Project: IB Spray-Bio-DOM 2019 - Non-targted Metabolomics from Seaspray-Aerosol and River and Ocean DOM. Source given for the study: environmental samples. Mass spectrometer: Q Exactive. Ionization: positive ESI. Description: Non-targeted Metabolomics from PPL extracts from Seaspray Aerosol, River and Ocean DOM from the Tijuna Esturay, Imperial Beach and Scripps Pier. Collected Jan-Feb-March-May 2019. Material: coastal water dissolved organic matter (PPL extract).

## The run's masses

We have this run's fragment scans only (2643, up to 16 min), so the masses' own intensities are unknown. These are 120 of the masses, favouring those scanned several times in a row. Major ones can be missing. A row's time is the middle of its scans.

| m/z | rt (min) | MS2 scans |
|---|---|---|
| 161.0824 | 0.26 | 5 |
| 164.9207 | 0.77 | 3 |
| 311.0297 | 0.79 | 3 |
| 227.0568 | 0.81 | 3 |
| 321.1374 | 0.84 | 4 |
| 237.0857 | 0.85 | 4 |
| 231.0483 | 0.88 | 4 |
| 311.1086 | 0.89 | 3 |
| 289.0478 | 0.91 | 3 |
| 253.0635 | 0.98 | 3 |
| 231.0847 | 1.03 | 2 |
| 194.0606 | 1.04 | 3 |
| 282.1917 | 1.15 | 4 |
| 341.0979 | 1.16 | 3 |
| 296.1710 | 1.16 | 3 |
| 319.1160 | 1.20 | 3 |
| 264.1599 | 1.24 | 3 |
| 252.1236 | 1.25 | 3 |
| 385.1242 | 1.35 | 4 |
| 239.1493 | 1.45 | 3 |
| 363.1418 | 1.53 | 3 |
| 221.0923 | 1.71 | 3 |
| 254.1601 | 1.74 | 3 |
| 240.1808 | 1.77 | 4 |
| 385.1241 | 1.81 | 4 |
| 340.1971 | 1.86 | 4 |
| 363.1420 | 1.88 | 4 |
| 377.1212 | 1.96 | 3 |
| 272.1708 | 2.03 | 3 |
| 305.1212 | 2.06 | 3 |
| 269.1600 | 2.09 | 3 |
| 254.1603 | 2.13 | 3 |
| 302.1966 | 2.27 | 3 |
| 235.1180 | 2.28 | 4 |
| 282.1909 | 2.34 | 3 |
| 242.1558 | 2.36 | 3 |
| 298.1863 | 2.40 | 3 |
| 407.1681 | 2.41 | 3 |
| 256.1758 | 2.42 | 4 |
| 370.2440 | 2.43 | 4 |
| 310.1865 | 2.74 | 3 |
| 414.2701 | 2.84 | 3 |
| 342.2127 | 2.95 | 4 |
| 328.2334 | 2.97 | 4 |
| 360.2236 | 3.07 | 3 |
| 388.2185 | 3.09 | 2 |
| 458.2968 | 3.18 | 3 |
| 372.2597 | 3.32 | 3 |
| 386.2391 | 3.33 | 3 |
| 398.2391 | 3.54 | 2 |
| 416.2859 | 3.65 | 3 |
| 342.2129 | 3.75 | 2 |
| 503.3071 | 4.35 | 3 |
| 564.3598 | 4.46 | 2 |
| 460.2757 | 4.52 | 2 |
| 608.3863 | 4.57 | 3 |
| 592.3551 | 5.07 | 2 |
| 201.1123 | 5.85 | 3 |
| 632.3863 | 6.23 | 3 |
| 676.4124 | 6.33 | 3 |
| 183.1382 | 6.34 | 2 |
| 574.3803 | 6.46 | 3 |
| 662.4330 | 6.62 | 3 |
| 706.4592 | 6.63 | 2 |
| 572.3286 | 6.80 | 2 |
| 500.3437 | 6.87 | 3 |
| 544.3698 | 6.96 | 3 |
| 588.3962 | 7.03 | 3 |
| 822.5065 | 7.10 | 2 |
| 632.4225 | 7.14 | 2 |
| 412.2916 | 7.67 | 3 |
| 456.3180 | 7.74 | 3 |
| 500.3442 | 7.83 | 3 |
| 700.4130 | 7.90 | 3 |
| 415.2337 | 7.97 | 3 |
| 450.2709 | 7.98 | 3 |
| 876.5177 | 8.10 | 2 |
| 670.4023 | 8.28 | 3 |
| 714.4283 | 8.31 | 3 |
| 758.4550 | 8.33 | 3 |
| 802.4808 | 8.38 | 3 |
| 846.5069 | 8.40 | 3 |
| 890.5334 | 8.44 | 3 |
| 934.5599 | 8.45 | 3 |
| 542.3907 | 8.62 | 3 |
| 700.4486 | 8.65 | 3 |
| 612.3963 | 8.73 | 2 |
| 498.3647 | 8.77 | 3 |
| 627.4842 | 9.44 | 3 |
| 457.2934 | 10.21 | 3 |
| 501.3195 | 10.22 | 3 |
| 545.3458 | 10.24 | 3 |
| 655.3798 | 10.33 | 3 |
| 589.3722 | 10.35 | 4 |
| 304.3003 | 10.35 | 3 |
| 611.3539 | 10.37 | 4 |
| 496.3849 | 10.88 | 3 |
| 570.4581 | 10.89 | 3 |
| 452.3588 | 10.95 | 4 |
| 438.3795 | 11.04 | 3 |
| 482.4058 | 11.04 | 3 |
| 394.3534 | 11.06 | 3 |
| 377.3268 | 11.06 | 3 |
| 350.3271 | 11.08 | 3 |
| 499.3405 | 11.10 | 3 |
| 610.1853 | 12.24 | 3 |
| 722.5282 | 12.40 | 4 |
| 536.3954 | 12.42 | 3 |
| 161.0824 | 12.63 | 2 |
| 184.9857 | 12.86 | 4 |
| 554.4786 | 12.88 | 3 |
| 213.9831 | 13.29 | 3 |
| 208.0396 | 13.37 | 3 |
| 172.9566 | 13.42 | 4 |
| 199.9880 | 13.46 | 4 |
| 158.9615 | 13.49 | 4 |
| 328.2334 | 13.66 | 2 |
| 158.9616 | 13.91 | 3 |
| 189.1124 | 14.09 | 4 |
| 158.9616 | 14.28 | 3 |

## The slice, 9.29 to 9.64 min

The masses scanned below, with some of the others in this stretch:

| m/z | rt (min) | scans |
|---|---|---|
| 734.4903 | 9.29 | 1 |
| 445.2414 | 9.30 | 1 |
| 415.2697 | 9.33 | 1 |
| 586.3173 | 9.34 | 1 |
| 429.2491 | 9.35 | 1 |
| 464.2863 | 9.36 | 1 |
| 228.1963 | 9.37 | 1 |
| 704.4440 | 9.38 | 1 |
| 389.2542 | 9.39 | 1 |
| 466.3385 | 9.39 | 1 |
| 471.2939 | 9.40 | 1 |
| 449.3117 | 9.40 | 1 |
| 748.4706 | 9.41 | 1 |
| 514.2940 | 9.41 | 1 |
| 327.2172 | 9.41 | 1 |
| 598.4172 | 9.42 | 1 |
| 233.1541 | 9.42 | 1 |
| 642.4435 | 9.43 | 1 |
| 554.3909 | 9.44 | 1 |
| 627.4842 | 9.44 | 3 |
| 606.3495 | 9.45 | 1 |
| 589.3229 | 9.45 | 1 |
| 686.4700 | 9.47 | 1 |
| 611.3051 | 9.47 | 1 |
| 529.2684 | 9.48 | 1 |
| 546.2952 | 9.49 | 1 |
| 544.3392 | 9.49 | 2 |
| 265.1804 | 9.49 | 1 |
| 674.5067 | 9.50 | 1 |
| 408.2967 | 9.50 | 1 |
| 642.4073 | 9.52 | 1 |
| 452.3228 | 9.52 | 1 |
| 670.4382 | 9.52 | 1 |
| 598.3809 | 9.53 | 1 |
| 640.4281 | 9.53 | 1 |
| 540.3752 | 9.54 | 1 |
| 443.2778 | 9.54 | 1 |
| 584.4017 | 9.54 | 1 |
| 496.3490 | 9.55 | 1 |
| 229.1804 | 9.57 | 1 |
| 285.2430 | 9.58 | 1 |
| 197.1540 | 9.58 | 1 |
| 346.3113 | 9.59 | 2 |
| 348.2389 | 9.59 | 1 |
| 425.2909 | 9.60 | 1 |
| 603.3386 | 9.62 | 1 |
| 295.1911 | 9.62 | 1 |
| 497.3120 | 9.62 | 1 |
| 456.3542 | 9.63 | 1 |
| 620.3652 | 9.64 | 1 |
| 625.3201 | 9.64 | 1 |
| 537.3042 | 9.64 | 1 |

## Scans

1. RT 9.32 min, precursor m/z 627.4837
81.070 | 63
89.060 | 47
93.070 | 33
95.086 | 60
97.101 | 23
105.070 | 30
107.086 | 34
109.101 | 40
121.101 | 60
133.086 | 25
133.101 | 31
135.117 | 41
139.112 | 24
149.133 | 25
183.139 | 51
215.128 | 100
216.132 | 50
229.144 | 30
Ion C36H67O8+, likely [M+H]+ of C36H66O8; structure open. Confidence 0.76.
Peak assignments: 81.070 C6H9+ | 93.070 C7H9+ | 95.086 C7H11+ | 97.101 C7H13+ | 105.070 C8H9+ | 107.086 C8H11+ | 109.101 C8H13+ | 121.101 C9H13+ | 135.117 C10H15+ | 139.112 C9H15O+ | 149.133 C11H17+ | 183.139 C11H19O2+ | 215.128 C11H19O4+ | 229.144 C12H21O4+

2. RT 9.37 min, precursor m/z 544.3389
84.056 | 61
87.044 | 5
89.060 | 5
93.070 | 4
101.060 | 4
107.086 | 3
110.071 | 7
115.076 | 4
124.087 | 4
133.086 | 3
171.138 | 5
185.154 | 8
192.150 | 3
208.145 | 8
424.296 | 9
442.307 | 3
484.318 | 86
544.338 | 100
Ion C30H46N3O6+, likely [M+H]+ of C30H45N3O6; structure open. Confidence 0.85.
Peak assignments: 84.056 C3H6N3+ | 87.044 C4H7O2+ | 93.070 C7H9+ | 101.060 C5H9O2+ | 110.071 C5H8N3+ | 115.076 C6H11O2+ | 124.087 C6H10N3+ | 171.138 C10H19O2+ | 185.154 C11H21O2+ | 208.145 C11H18N3O+ | 424.296 C26H38N3O2+ | 484.318 C28H42N3O4+ (loss of C2H4O2) | 544.338 C30H46N3O6+ (precursor)

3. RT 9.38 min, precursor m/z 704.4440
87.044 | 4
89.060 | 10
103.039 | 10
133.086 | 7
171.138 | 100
[M+NH4]+ of C32H62O15; best candidate, uncertain: CCCCCCCC(=O)OCCOCCOCCOCCOCCOCCOCCOCCOCCOCCOCCOCC(=O)O. Confidence 0.54. Likely class: Carboxylic acids and derivatives.
Possible structures for C32H62O15 [M+NH4]+ (probability): CCCCCCCC(=O)OCCOCCOCCOCCOCCOCCOCCOCCOCCOCCOCCOCC(=O)O, p=54% | CCCCCCCC(=O)OCCOC(=O)COCCOCCOCCOCCOCCOCCOCCOCCOCCOCCO (in silico), p=3% | other, p=43%
Peak assignments: 87.044 C4H7O2+ | 89.060 C4H9O2+ | 103.039 C4H7O3+ | 171.138 C10H19O2+

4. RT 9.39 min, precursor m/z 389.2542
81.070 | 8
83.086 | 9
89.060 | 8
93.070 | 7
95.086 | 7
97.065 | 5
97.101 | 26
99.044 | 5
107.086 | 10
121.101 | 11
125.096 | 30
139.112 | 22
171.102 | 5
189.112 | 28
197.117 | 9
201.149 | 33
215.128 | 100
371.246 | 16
Ion C20H37O7+, likely [M+H]+ of C20H36O7; structure open. Confidence 0.99.
Peak assignments: 81.070 C6H9+ | 83.086 C6H11+ | 89.060 C4H9O2+ | 93.070 C7H9+ | 95.086 C7H11+ | 97.065 C6H9O+ | 97.101 C7H13+ | 99.044 C5H7O2+ | 107.086 C8H11+ | 121.101 C9H13+ | 125.096 C8H13O+ | 139.112 C9H15O+ | 171.102 C9H15O3+ | 189.112 C9H17O4+ | 197.117 C11H17O3+ | 201.149 C11H21O3+ | 215.128 C11H19O4+

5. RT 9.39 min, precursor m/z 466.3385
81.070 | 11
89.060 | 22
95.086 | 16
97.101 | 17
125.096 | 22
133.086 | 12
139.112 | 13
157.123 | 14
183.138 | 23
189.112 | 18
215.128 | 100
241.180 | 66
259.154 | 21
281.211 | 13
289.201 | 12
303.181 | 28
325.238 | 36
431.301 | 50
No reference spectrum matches. Tentative formulas, best first: C23H48NO8+ 0.36. Neutral losses: H2O + NH3 to 431.301. Fragments with one fitting formula: 157.123 C9H17O2+, 139.112 C9H15O+, 125.096 C8H13O+, 97.101 C7H13+, 95.086 C7H11+, 89.060 C4H9O2+, 81.070 C6H9+. Often a marker: 89.060 (polyethylene glycol unit); isomers are possible.

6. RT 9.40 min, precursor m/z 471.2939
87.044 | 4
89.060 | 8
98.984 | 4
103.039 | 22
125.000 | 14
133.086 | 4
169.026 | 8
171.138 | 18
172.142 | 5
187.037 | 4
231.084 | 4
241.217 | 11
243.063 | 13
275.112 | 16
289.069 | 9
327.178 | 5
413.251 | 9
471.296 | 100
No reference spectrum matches. No confident formula. Fragments with one fitting formula: 171.138 C10H19O2+, 103.039 C4H7O3+, 89.060 C4H9O2+, 87.044 C4H7O2+. Often a marker: 89.060 (polyethylene glycol unit); isomers are possible.

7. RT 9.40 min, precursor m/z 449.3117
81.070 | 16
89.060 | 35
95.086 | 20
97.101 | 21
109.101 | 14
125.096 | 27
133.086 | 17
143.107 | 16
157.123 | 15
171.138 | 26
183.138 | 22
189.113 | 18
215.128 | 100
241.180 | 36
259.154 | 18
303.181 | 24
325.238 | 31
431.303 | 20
Formula only (level 4): C23H44O8, [M+H]+.
Peak assignments: 81.070 C6H9+ | 89.060 C4H9O2+ | 95.086 C7H11+ | 97.101 C7H13+ | 109.101 C8H13+ | 125.096 C8H13O+ | 143.107 C8H15O2+ | 157.123 C9H17O2+ | 171.138 C10H19O2+ | 183.138 C11H19O2+ | 189.113 C9H17O4+ | 215.128 C11H19O4+ | 241.180 C14H25O3+ | 259.154 C13H23O5+ | 303.181 C15H27O6+

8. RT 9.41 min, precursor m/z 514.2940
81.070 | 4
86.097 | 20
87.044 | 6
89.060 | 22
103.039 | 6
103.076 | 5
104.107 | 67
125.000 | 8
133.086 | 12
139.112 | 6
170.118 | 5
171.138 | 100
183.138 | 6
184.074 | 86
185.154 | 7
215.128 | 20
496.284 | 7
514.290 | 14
Level 3: LPC 18:5 | C26H44NO7P | [M+H]+.
Peak assignments: 81.070 C6H9+ | 86.097 C5H12N+ | 87.044 C4H7O2+ | 103.039 C4H7O3+ | 103.076 C5H11O2+ | 104.107 C5H14NO+ | 125.000 C2H6O4P+ | 139.112 C9H15O+ | 170.118 C9H16NO2+ | 171.138 C10H19O2+ | 183.138 C11H19O2+ | 184.074 C5H15NO4P+ | 185.154 C11H21O2+ | 215.128 C11H19O4+ | 496.284 C26H43NO6P+ (loss of H2O) | 514.290 C26H45NO7P+ (precursor)

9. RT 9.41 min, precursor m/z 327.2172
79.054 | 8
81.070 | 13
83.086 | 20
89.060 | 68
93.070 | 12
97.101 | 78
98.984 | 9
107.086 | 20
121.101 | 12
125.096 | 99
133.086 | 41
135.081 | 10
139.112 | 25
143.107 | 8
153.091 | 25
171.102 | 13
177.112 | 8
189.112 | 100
Tentative composition C18H31O5+. Confidence 0.82.
Peak assignments: 79.054 C6H7+ | 81.070 C6H9+ | 83.086 C6H11+ | 93.070 C7H9+ | 97.101 C7H13+ | 107.086 C8H11+ | 121.101 C9H13+ | 125.096 C8H13O+ | 135.081 C9H11O+ | 139.112 C9H15O+ | 143.107 C8H15O2+ | 153.091 C9H13O2+ | 171.102 C9H15O3+ | 189.112 C9H17O4+

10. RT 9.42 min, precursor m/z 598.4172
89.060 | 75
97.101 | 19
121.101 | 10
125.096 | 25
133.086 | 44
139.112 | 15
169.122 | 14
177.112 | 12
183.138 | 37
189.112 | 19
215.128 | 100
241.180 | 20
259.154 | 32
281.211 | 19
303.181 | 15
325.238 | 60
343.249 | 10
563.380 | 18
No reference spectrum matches. Tentative formulas, best first: C29H60NO11+ 0.64. The first would be C29H56O11 as [M+NH4]+. Assuming C29H60NO11+: assigned ions: 563.380 C29H55O10+, 325.238 C19H33O4+, 303.181 C15H27O6+, 281.211 C17H29O3+, 259.154 C13H23O5+, 241.180 C14H25O3+, 215.128 C11H19O4+, 189.112 C9H17O4+, 183.138 C11H19O2+, 169.122 C10H17O2+, 139.112 C9H15O+, 125.096 C8H13O+, 121.101 C9H13+, 97.101 C7H13+, 89.060 C4H9O2+. Neutral losses: H2O + NH3 to 563.380.

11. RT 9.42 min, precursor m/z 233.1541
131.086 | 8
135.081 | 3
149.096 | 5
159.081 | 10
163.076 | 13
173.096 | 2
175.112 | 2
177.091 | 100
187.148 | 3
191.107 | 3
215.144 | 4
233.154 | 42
Composition C15H21O2+; not identified further. Confidence 1.00.
Peak assignments: 131.086 C10H11+ | 149.096 C10H13O+ (loss of C5H8O) | 159.081 C11H11O+ (loss of C4H10O) | 163.076 C10H11O2+ (loss of C5H10) | 177.091 C11H13O2+ (loss of C4H8) | 215.144 C15H19O+ (loss of H2O) | 233.154 C15H21O2+ (precursor)

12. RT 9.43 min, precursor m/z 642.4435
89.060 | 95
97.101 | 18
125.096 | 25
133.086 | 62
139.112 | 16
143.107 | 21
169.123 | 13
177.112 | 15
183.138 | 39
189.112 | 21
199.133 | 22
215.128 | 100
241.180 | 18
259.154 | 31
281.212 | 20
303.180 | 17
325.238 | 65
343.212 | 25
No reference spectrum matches. Tentative formulas, best first: C31H64NO12+ 0.46. Fragments with one fitting formula: 169.123 C10H17O2+, 143.107 C8H15O2+, 139.112 C9H15O+, 125.096 C8H13O+, 97.101 C7H13+, 89.060 C4H9O2+. Often a marker: 89.060 (polyethylene glycol unit); isomers are possible.

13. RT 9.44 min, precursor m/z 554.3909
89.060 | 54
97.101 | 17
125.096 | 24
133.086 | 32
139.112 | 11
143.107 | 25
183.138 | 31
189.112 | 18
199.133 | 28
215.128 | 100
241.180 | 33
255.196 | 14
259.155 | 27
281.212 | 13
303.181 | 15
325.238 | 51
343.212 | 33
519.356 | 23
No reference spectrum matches. Tentative formulas, best first: C27H56NO10+ 0.55. The first would be C27H52O10 as [M+NH4]+. Assuming C27H56NO10+: peaks explained: 519.356 C27H51O9+, 303.181 C15H27O6+, 281.212 C17H29O3+, 259.155 C13H23O5+, 255.196 C15H27O3+, 241.180 C14H25O3+, 215.128 C11H19O4+, 199.133 C11H19O3+, 189.112 C9H17O4+, 183.138 C11H19O2+, 143.107 C8H15O2+, 139.112 C9H15O+, 125.096 C8H13O+, 97.101 C7H13+, 89.060 C4H9O2+.

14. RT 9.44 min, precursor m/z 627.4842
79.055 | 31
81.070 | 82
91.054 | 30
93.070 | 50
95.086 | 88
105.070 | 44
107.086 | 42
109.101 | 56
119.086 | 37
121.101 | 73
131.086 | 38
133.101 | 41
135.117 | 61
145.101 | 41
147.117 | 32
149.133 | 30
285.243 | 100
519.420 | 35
Tentative composition C36H67O8+. Confidence 0.50.
Peak assignments: 79.055 C6H7+ | 81.070 C6H9+ | 91.054 C7H7+ | 93.070 C7H9+ | 95.086 C7H11+ | 105.070 C8H9+ | 107.086 C8H11+ | 109.101 C8H13+ | 119.086 C9H11+ | 121.101 C9H13+ | 131.086 C10H11+ | 135.117 C10H15+ | 145.101 C11H13+ | 147.117 C11H15+ | 149.133 C11H17+ | 285.243 C17H33O3+

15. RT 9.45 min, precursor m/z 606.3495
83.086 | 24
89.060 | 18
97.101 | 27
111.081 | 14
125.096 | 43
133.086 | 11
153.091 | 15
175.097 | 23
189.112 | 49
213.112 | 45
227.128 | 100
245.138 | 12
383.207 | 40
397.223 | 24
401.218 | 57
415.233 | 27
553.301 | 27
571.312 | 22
Tentative composition C29H52NO12+.
Peak assignments: 83.086 C6H11+ | 89.060 C4H9O2+ | 97.101 C7H13+ | 111.081 C7H11O+ | 125.096 C8H13O+ | 153.091 C9H13O2+ | 175.097 C8H15O4+ | 189.112 C9H17O4+ | 213.112 C11H17O4+ | 227.128 C12H19O4+ | 245.138 C12H21O5+ | 383.207 C20H31O7+ | 397.223 C21H33O7+ | 401.218 C20H33O8+ | 415.233 C21H35O8+ | 553.301 C29H45O10+ (loss of 2 H2O + NH3) | 571.312 C29H47O11+ (loss of H2O + NH3)

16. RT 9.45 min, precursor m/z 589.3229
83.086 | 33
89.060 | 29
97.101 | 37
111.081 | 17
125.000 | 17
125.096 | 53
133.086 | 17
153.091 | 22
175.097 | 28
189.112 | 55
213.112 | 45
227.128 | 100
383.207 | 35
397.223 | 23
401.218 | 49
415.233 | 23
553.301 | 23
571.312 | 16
Composition C29H49O12+; not identified further. Confidence 1.00. Likely class: Glycerolipids.
Peak assignments: 83.086 C6H11+ | 89.060 C4H9O2+ | 97.101 C7H13+ | 111.081 C7H11O+ | 125.096 C8H13O+ | 153.091 C9H13O2+ | 175.097 C8H15O4+ | 189.112 C9H17O4+ | 213.112 C11H17O4+ | 227.128 C12H19O4+ | 383.207 C20H31O7+ | 397.223 C21H33O7+ | 401.218 C20H33O8+ | 415.233 C21H35O8+ | 553.301 C29H45O10+ (loss of 2 H2O) | 571.312 C29H47O11+ (loss of H2O)

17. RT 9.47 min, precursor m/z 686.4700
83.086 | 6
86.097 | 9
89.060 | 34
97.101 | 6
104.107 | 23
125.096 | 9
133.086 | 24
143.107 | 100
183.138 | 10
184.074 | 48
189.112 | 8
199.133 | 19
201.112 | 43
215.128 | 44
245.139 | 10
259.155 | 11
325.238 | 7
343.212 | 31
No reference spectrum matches. No confident formula. Fragments with one fitting formula: 143.107 C8H15O2+, 125.096 C8H13O+, 104.107 C5H14NO+, 97.101 C7H13+, 89.060 C4H9O2+, 86.097 C5H12N+, 83.086 C6H11+. Often a marker: 104.107 (choline), 89.060 (polyethylene glycol unit); isomers are possible.

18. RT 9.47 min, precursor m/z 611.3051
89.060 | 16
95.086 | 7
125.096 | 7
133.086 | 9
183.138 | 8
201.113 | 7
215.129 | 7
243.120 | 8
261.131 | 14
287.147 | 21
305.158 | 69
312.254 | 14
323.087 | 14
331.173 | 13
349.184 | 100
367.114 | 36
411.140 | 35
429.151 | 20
Tentative composition C29H48NaO12+.
Peak assignments: 89.060 C4H9O2+ | 95.086 C7H11+ | 125.096 C8H13O+ | 183.138 C11H19O2+ | 201.113 C10H17O4+ | 215.129 C11H19O4+ | 243.120 C10H20NaO5+ | 261.131 C10H22NaO6+ | 287.147 C12H24NaO6+ | 305.158 C12H26NaO7+ | 331.173 C14H28NaO7+ | 349.184 C14H30NaO8+

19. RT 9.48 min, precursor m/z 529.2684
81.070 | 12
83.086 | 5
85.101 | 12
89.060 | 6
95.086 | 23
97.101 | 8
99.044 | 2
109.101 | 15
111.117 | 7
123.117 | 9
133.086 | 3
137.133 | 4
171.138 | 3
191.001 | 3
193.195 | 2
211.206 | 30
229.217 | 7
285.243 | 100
Likely the lipid SQMG 14:0 (C23H44O11S, [M+H]+). Confidence 0.82.
Peak assignments: 81.070 C6H9+ | 83.086 C6H11+ | 85.101 C6H13+ | 89.060 C4H9O2+ | 95.086 C7H11+ | 97.101 C7H13+ | 109.101 C8H13+ | 111.117 C8H15+ | 123.117 C9H15+ | 137.133 C10H17+ | 211.206 C14H27O+ | 229.217 C14H29O2+ | 285.243 C17H33O3+

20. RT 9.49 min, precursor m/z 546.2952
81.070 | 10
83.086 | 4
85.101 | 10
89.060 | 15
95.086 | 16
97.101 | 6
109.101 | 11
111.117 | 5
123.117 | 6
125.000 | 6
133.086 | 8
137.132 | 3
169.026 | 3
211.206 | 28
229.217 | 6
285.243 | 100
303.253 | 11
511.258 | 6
Appears at about the same time as scan 19, and together they fit one molecule, C23H44O11S, as [M+H]+ there and [M+NH4]+ here. A weak lead: SQMG 14:0, C23H44O11S, [M+NH4]+. Confidence 0.65.
Peak assignments: 81.070 C6H9+ | 83.086 C6H11+ | 85.101 C6H13+ | 89.060 C4H9O2+ | 95.086 C7H11+ | 97.101 C7H13+ | 109.101 C8H13+ | 111.117 C8H15+ | 123.117 C9H15+ | 211.206 C14H27O+ | 229.217 C14H29O2+ | 285.243 C17H33O3+ | 303.253 C17H35O4+ | 511.258 C23H43O10S+ (loss of H2O + NH3)

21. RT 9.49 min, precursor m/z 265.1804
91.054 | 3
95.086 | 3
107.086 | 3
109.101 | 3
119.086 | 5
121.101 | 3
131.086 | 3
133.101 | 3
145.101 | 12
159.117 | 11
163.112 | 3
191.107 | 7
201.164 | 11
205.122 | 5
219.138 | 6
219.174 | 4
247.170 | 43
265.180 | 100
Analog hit: parthenolide | C=C1C(=O)OC2C1CCC(C)=CCCC1(C)OC21 | [M+H]+ | delta +16.0313 | +CH4. 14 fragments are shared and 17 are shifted. That gives C16H24O3 ([M+H]+). The formula is firmer than the structure.
Peak assignments: 91.054 C7H7+ | 95.086 C7H11+ | 107.086 C8H11+ | 109.101 C8H13+ | 119.086 C9H11+ | 121.101 C9H13+ | 131.086 C10H11+ | 145.101 C11H13+ | 159.117 C12H15+ | 163.112 C11H15O+ | 191.107 C12H15O2+ (loss of C4H10O) | 201.164 C15H21+ (loss of CH2O2 + H2O) | 205.122 C13H17O2+ (loss of C3H8O) | 219.138 C14H19O2+ (loss of C2H6O) | 219.174 C15H23O+ (loss of CH2O2) | 247.170 C16H23O2+ (loss of H2O) | 265.180 C16H25O3+ (precursor)

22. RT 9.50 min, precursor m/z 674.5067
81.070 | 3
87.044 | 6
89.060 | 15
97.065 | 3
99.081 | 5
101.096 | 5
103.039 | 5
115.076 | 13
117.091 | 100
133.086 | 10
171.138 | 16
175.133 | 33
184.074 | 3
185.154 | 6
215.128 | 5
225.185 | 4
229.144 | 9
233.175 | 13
[M+NH4]+ of C33H68O12; best candidate, uncertain: PPG (11), CC(O)COC(C)COC(C)COC(C)COC(C)COC(C)COC(C)COC(C)COC(C)COC(C)COC(C)CO. Confidence 0.66. Likely class: Organooxygen compounds. A better scan would help confirm this.
Possible structures for C33H68O12 [M+NH4]+ (probability): PPG (11), CC(O)COC(C)COC(C)COC(C)COC(C)COC(C)COC(C)COC(C)COC(C)COC(C)COC(C)CO, p=66% | other, p=34%
Peak assignments: 87.044 C4H7O2+ | 89.060 C4H9O2+ | 99.081 C6H11O+ | 101.096 C6H13O+ | 103.039 C4H7O3+ | 115.076 C6H11O2+ | 117.091 C6H13O2+ | 171.138 C10H19O2+ | 175.133 C9H19O3+ | 185.154 C11H21O2+ | 215.128 C11H19O4+ | 229.144 C12H21O4+ | 233.175 C12H25O4+

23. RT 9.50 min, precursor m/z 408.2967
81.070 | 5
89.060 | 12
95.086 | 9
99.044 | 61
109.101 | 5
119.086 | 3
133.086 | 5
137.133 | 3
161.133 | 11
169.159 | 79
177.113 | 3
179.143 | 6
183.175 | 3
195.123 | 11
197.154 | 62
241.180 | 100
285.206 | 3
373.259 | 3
Tentative composition C20H42NO7+. A better scan would help confirm this. Confidence 0.74.
Peak assignments: 81.070 C6H9+ | 89.060 C4H9O2+ | 95.086 C7H11+ | 99.044 C5H7O2+ | 109.101 C8H13+ | 161.133 C12H17+ | 169.159 C11H21O+ | 179.143 C12H19O+ | 195.123 C8H19O5+ | 197.154 C12H21O2+

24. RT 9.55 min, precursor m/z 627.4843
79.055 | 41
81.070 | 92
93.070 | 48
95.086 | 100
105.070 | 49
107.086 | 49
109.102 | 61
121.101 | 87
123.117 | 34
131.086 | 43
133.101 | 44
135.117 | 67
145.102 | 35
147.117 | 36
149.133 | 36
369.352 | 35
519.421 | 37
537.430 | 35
Ion C36H67O8+, likely [M+H]+ of C36H66O8; structure open. Confidence 0.84.
Peak assignments: 79.055 C6H7+ | 81.070 C6H9+ | 93.070 C7H9+ | 95.086 C7H11+ | 105.070 C8H9+ | 107.086 C8H11+ | 109.102 C8H13+ | 121.101 C9H13+ | 123.117 C9H15+ | 131.086 C10H11+ | 135.117 C10H15+ | 145.102 C11H13+ | 147.117 C11H15+ | 149.133 C11H17+

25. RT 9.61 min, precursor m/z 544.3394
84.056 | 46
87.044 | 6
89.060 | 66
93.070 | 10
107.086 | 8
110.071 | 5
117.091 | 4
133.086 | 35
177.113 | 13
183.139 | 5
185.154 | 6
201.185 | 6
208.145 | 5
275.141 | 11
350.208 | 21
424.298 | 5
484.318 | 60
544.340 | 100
Tentative composition C30H46N3O6+. This spectrum alone may not be enough to confirm it. Confidence 0.71.
Peak assignments: 84.056 C3H6N3+ | 87.044 C4H7O2+ | 93.070 C7H9+ | 107.086 C8H11+ | 110.071 C5H8N3+ | 117.091 C6H13O2+ | 183.139 C11H19O2+ | 185.154 C11H21O2+ | 201.185 C12H25O2+ | 208.145 C11H18N3O+ | 350.208 C18H28N3O4+ | 424.298 C26H38N3O2+ | 484.318 C28H42N3O4+ (loss of C2H4O2) | 544.340 C30H46N3O6+ (precursor)

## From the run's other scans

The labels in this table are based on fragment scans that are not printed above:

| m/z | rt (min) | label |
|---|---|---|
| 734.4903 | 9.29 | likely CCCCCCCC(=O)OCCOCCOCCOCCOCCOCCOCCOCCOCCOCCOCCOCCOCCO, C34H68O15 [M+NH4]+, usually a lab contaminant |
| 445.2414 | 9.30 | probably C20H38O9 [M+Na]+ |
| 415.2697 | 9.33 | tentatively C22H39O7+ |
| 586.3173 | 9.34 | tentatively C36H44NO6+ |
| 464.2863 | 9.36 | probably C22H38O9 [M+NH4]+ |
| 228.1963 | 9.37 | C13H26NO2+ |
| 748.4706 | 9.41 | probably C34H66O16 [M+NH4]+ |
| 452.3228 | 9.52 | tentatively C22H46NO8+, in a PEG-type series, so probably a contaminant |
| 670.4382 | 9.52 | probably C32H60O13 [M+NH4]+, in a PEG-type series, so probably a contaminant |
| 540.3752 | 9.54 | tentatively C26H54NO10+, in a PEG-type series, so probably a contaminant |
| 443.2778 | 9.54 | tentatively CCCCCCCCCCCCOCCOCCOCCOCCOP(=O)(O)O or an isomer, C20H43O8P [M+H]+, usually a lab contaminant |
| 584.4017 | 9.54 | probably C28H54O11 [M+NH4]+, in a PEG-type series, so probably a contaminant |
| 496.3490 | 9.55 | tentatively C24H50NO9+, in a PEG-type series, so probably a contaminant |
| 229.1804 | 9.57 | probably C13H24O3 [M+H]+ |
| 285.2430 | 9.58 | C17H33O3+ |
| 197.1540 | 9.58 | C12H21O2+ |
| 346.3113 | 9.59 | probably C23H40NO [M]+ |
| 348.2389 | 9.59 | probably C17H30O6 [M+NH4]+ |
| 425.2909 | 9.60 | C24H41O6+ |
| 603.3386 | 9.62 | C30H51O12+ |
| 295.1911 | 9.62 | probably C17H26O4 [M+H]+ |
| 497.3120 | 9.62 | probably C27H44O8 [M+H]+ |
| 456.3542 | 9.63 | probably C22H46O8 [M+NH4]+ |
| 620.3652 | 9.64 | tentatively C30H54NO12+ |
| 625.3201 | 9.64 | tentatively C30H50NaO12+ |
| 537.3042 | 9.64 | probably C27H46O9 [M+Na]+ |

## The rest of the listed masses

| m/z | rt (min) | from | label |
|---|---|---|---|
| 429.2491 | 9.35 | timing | probably [M+H-H2O]+ of the molecule that gives 464.2863 (C22H38O9) |
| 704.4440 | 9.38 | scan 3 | tentatively CCCCCCCC(=O)OCCOCCOCCOCCOCCOCCOCCOCCOCCOCCOCCOCC(=O)O, C32H62O15 [M+NH4]+, usually a lab contaminant |
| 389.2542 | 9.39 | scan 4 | probably C20H36O7 [M+H]+ |
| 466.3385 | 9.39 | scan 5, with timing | probably [M+NH4]+ of the molecule that gives 449.3117 (C23H44O8) |
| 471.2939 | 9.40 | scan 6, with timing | probably [M+Na]+ of the molecule that gives 449.3117 (C23H44O8) |
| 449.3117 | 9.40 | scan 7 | probably C23H44O8 [M+H]+ |
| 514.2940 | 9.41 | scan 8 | LPC 18:5, C26H44NO7P [M+H]+ |
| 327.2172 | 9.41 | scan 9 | tentatively C18H31O5+ |
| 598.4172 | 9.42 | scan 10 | not assigned |
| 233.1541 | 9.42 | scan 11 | C15H21O2+ |
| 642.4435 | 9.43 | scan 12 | not assigned |
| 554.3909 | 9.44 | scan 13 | not assigned |
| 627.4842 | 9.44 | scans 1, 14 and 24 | probably C36H66O8 [M+H]+ |
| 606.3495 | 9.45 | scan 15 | tentatively C29H52NO12+ |
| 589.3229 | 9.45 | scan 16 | C29H49O12+ |
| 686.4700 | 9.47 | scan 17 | not assigned |
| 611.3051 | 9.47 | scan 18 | tentatively C29H48NaO12+ |
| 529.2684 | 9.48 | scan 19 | likely SQMG 14:0, C23H44O11S [M+H]+ |
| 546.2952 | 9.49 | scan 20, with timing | probably [M+NH4]+ of the molecule that gives 529.2684 (likely SQMG 14:0) |
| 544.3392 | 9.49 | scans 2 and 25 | probably C30H45N3O6 [M+H]+ |
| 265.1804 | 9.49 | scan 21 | probably C16H24O3 [M+H]+ |
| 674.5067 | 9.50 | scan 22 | tentatively PPG (11), C33H68O12 [M+NH4]+, usually a lab contaminant |
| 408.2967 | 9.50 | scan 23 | tentatively C20H42NO7+, in a PEG-type series, so probably a contaminant |
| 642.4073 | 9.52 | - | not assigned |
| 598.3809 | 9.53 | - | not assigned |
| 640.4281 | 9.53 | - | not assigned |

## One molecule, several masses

- At 9.36 min, 2 masses probably come from one molecule, C22H38O9: 464.2863 [M+NH4]+ and 429.2491 [M+H-H2O]+.
- At 9.40 min, 3 masses probably come from one molecule, C23H44O8: 449.3117 [M+H]+, 471.2939 [M+Na]+ and 466.3385 [M+NH4]+.
- At 9.48 min, 2 masses probably come from one molecule, likely SQMG 14:0 (C23H44O11S): 529.2684 [M+H]+ and 546.2952 [M+NH4]+.